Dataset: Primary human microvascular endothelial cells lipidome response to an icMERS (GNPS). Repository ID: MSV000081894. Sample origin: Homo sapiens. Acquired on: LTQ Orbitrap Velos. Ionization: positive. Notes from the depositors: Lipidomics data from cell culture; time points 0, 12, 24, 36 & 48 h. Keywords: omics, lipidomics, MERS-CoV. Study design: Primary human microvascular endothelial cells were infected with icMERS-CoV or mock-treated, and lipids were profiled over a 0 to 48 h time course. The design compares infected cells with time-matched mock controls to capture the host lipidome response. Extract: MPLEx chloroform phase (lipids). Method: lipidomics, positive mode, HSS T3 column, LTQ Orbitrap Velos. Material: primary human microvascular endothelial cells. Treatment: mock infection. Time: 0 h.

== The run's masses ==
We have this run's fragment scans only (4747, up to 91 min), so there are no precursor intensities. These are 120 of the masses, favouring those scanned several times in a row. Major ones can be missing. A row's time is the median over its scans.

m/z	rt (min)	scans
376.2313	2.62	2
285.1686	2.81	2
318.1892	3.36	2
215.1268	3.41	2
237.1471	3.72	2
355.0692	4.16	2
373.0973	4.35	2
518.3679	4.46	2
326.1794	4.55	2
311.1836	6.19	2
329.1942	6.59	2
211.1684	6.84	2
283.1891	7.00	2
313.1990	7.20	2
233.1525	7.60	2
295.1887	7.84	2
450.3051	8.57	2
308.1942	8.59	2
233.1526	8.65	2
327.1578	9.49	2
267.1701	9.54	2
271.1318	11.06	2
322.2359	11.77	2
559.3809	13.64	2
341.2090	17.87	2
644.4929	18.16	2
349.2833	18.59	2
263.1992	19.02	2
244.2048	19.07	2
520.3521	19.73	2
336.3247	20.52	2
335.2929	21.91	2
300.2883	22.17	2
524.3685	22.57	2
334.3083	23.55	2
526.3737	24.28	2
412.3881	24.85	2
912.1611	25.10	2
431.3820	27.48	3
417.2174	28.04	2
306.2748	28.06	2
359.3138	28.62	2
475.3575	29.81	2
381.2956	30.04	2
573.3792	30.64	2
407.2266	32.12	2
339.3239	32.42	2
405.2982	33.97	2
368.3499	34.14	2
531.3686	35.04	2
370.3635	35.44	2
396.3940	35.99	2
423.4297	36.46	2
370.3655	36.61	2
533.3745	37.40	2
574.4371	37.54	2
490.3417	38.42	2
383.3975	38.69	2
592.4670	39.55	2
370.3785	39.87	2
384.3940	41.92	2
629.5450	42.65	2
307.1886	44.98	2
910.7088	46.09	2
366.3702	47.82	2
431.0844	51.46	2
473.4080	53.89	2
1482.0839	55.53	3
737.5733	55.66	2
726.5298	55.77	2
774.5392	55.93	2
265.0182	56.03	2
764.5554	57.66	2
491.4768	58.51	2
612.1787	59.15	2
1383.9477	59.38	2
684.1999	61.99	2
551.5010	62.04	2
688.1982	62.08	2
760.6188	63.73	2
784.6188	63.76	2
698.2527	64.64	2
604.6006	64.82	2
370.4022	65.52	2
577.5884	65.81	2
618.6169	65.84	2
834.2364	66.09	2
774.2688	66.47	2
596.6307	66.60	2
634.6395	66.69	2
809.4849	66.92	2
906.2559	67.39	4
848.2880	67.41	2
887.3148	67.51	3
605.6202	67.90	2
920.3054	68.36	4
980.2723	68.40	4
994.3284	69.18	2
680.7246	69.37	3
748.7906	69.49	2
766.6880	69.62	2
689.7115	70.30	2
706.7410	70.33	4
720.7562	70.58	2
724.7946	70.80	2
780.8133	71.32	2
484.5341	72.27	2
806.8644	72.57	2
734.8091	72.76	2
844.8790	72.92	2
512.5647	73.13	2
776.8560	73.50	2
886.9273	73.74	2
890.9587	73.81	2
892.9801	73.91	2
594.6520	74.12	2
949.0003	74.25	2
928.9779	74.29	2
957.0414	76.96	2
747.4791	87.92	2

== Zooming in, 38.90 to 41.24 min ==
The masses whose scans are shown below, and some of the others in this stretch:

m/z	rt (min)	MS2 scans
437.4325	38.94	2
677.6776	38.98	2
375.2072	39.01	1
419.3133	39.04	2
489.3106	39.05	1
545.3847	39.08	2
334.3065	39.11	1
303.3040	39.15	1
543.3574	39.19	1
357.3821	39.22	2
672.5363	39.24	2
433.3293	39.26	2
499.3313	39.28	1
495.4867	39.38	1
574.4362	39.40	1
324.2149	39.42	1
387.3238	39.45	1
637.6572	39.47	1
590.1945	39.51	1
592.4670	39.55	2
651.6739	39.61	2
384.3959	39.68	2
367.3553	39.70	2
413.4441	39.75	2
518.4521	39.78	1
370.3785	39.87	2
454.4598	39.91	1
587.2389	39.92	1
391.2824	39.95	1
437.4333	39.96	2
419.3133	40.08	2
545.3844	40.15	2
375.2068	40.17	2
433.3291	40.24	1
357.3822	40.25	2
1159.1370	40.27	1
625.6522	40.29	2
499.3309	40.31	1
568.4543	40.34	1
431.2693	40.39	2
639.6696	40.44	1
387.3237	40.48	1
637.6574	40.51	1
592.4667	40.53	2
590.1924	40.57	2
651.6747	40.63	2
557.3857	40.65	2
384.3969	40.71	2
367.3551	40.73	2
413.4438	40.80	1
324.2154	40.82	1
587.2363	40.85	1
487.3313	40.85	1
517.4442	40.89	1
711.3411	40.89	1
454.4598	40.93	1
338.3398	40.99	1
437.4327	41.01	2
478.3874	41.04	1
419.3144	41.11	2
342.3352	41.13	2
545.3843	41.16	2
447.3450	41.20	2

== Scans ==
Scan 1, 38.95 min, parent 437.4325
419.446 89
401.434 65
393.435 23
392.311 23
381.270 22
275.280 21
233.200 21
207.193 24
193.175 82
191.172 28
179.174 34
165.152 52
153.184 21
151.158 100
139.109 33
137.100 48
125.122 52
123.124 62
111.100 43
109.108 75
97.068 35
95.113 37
The ion is C29H57O2+. This scan alone may not settle the call. Much of the strong signal is not assigned to this ion.

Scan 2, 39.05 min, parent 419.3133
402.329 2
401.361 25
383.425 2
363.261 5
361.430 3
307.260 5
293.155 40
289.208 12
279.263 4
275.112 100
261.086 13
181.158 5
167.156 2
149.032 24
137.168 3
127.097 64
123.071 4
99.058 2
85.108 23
The ion is C26H43O4+. This scan alone may not settle the call. Much of the strong signal is not assigned to this ion.

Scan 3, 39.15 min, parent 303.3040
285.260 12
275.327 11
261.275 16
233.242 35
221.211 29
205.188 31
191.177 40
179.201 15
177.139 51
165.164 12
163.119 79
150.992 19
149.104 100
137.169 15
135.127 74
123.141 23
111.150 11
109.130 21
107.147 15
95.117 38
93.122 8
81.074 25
Tentative composition C22H39+. This scan alone may not settle the call.

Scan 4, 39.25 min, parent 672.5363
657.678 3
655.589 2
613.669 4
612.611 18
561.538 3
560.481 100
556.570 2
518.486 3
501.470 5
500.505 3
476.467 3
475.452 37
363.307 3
Tentative composition C38H74NO8+. This scan alone may not settle the call.
Fragment ions:
m/z 560.481 C36H64O4+•

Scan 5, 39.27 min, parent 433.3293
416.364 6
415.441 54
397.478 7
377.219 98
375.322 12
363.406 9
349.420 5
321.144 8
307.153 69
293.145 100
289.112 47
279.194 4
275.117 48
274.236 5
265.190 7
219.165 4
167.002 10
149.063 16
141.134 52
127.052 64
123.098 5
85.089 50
Tentative composition C27H45O4+. This scan alone may not settle the call. Much of the strong signal is not assigned to this ion.

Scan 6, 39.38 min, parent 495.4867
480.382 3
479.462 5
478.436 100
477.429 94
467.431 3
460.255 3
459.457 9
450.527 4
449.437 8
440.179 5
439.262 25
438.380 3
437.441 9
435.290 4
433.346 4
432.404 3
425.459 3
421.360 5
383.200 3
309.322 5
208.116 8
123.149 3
The ion is C31H63N2O2+. This scan alone may not settle the call. Much of the strong signal is not assigned to this ion.

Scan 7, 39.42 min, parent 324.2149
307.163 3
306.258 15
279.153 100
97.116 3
Tentative composition C18H30NO4+. This scan alone may not settle the call.

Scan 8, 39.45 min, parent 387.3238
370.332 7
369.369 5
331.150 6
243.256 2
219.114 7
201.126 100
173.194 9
Candidate ion formulas, none certain: C26H43O2+, score 0.32.

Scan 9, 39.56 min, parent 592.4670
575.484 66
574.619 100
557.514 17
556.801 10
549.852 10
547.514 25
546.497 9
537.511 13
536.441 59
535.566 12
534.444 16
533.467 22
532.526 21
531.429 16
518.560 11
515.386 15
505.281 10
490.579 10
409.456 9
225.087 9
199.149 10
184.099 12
The ion is C32H67NO6P+. This scan alone may not settle the call.

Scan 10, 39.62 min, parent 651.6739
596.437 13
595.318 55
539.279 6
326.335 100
The ion is C42H87N2O2+. This scan alone may not settle the call. Much of the strong signal is not assigned to this ion.

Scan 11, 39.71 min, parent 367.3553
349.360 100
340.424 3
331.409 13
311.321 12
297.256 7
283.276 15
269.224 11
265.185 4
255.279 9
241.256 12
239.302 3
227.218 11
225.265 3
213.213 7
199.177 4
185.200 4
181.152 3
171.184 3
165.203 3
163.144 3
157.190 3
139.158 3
Tentative composition C24H47O2+. Much of the strong signal is not assigned to this ion.

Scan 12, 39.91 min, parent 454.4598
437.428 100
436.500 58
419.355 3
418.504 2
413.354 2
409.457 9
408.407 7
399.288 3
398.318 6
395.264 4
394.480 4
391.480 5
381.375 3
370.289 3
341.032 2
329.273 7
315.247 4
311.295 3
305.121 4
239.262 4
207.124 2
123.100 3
Tentative composition C29H60NO2+. This scan alone may not settle the call.

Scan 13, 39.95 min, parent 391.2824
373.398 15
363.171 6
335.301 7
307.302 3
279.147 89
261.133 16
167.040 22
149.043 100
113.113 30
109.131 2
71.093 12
Tentative composition C24H39O4+. This scan alone may not settle the call. Much of the strong signal is not assigned to this ion.

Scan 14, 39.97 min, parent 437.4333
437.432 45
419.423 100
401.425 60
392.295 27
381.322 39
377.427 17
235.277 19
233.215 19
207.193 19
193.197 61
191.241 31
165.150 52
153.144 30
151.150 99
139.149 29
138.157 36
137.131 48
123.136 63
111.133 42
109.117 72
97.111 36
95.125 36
Tentative composition C29H57O2+. Much of the strong signal is not assigned to this ion.

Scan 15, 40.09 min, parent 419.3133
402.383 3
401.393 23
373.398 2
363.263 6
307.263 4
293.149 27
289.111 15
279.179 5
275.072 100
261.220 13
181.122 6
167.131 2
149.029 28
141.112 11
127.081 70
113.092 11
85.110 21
Tentative composition C26H43O4+. Much of the strong signal is not assigned to this ion.

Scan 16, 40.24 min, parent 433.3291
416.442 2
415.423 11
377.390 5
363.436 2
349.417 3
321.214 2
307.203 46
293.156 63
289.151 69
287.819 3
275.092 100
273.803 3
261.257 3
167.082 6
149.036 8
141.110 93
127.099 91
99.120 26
Tentative composition C27H45O4+. This scan alone may not settle the call. Much of the strong signal is not assigned to this ion.

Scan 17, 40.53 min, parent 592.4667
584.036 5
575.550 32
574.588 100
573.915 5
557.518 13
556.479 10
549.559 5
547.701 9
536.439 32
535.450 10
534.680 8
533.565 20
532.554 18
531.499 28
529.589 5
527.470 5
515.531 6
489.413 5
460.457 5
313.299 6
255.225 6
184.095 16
The ion is C32H67NO6P+. This scan alone may not settle the call.

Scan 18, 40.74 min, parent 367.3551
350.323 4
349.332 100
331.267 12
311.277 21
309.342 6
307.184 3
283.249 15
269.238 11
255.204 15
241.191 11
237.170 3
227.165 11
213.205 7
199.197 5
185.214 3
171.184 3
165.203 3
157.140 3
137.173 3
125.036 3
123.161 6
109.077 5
Tentative composition C24H47O2+. Much of the strong signal is not assigned to this ion.

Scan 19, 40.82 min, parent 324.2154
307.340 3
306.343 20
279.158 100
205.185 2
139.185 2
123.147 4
Tentative composition C18H30NO4+.
Possible structures for C18H29NO4 [M+H]+ (probability):
CC(C)=CCC=C1CCC(C(=O)O)C(C(=O)OCCN(C)C)C1: 16%
CC(C)=CC1C=C(C)C(C)C(C(=O)O)C1C(=O)OCCN(C)C: 13%
CN(C)CCOC(=O)C1CC2=C(CCCC2(C)C)CC1C(=O)O: 5%
something else: 66%
Fragment ions:
m/z 279.158 C16H23O4+ (loss of C2H7N)

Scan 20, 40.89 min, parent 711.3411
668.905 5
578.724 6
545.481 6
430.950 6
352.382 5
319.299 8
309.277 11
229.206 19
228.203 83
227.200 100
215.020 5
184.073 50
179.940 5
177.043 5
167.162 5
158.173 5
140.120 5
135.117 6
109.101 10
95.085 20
By mass alone: 109.101 C8H13+, 95.085 C7H11+.

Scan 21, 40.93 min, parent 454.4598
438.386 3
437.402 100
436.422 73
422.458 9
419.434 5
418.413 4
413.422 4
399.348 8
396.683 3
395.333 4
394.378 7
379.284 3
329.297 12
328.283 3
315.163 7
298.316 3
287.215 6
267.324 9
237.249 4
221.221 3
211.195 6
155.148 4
Tentative composition C29H60NO2+. Another ion of the same compound would help confirm this. Much of the strong signal is not assigned to this ion.

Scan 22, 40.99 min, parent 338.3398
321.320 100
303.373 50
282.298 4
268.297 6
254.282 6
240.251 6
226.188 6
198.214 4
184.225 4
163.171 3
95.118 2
Tentative composition C22H44NO+. This scan alone may not settle the call. Much of the strong signal is not assigned to this ion.

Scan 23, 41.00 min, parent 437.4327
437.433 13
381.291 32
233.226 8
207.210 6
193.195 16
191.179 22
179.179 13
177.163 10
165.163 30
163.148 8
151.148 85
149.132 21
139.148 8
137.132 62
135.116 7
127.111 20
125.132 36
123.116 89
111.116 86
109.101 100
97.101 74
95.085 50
C29H57O2+; most likely C29H56O2 as [M+H]+. No structure assigned.
Fragment ions:
m/z 95.085 C7H11+
m/z 97.101 C7H13+
m/z 109.101 C8H13+
m/z 111.116 C8H15+
m/z 123.116 C9H15+
m/z 125.132 C9H17+
m/z 127.111 C8H15O+
m/z 135.116 C10H15+
m/z 137.132 C10H17+
m/z 139.148 C10H19+
m/z 149.132 C11H17+
m/z 151.148 C11H19+
m/z 163.148 C12H19+
m/z 165.163 C12H21+
m/z 177.163 C13H21+
m/z 179.179 C13H23+
m/z 191.179 C14H23+
m/z 193.195 C14H25+
m/z 207.210 C15H27+
m/z 233.226 C17H29+
m/z 437.433 C29H57O2+ precursor

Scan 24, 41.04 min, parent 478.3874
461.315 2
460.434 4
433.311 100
Tentative composition C29H52NO4+. Much of the strong signal is not assigned to this ion.

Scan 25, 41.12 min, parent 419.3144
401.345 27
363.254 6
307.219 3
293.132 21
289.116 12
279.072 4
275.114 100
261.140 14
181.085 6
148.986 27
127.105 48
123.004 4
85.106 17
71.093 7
Tentative composition C26H43O4+. This scan alone may not settle the call. Much of the strong signal is not assigned to this ion.

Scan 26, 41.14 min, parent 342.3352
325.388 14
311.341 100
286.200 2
Tentative composition C21H44NO2+.

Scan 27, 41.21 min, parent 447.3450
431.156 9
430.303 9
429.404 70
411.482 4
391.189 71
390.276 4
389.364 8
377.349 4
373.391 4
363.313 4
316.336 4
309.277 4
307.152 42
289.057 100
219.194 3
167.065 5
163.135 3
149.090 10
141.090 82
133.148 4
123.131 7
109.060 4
Tentative composition C28H47O4+. Much of the strong signal is not assigned to this ion.

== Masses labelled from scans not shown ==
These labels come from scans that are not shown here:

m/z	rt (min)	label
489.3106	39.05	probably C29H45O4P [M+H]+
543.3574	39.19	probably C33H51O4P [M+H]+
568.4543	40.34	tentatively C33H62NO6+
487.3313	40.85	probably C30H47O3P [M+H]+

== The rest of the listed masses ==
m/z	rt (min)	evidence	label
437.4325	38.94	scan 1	probably C29H57O2+ (the spectrum may be mixed)
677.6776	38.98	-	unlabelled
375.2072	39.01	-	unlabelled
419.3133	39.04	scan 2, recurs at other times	probably C26H43O4+ (the spectrum may be mixed) (perhaps background, or a peak's tail)
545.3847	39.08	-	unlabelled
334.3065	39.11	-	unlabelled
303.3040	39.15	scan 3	tentatively C22H39+
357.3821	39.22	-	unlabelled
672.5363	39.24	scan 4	tentatively C38H74NO8+
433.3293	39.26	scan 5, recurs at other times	tentatively C27H45O4+ (the spectrum may be mixed) (perhaps background, or a peak's tail)
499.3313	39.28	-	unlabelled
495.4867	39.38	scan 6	probably C31H63N2O2+ (the spectrum may be mixed)
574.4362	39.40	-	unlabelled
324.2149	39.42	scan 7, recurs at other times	tentatively C18H30NO4+ (perhaps background, or a peak's tail)
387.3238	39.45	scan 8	unlabelled
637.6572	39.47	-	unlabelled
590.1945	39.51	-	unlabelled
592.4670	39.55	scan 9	probably C32H67NO6P+
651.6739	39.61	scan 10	probably C42H87N2O2+ (the spectrum may be mixed)
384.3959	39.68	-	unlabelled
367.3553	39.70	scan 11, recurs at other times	tentatively C24H47O2+ (the spectrum may be mixed) (perhaps background, or a peak's tail)
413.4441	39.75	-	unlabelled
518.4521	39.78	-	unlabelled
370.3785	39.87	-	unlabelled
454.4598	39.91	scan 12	tentatively C29H60NO2+
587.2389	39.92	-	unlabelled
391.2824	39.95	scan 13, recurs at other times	tentatively C24H39O4+ (the spectrum may be mixed) (perhaps background, or a peak's tail)
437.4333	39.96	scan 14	tentatively C29H57O2+ (the spectrum may be mixed)
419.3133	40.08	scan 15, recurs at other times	tentatively C26H43O4+ (the spectrum may be mixed) (perhaps background, or a peak's tail)
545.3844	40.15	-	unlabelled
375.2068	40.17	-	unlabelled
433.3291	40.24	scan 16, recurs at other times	tentatively C27H45O4+ (the spectrum may be mixed) (perhaps background, or a peak's tail)
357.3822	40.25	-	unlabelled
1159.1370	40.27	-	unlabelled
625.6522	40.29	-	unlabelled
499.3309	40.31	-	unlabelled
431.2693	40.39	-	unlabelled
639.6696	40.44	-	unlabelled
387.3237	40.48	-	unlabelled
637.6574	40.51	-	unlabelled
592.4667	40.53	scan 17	probably C32H67NO6P+
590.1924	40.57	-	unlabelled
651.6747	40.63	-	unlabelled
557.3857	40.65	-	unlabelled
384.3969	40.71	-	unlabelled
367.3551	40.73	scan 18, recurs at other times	tentatively C24H47O2+ (the spectrum may be mixed) (perhaps background, or a peak's tail)
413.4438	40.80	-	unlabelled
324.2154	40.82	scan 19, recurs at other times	tentatively C18H30NO4+ (perhaps background, or a peak's tail)
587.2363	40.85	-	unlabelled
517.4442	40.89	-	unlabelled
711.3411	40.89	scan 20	unlabelled
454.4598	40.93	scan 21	tentatively C29H60NO2+ (the spectrum may be mixed)
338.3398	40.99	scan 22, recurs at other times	tentatively C22H44NO+ (the spectrum may be mixed) (perhaps background, or a peak's tail)
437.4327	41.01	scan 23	probably C29H56O2 [M+H]+
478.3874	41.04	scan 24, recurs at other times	tentatively C29H52NO4+ (the spectrum may be mixed) (perhaps background, or a peak's tail)
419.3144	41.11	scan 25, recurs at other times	tentatively C26H43O4+ (the spectrum may be mixed) (perhaps background, or a peak's tail)
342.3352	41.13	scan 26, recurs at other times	tentatively C21H44NO2+ (perhaps background, or a peak's tail)
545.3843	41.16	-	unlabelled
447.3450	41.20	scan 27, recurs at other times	tentatively C28H47O4+ (the spectrum may be mixed) (perhaps background, or a peak's tail)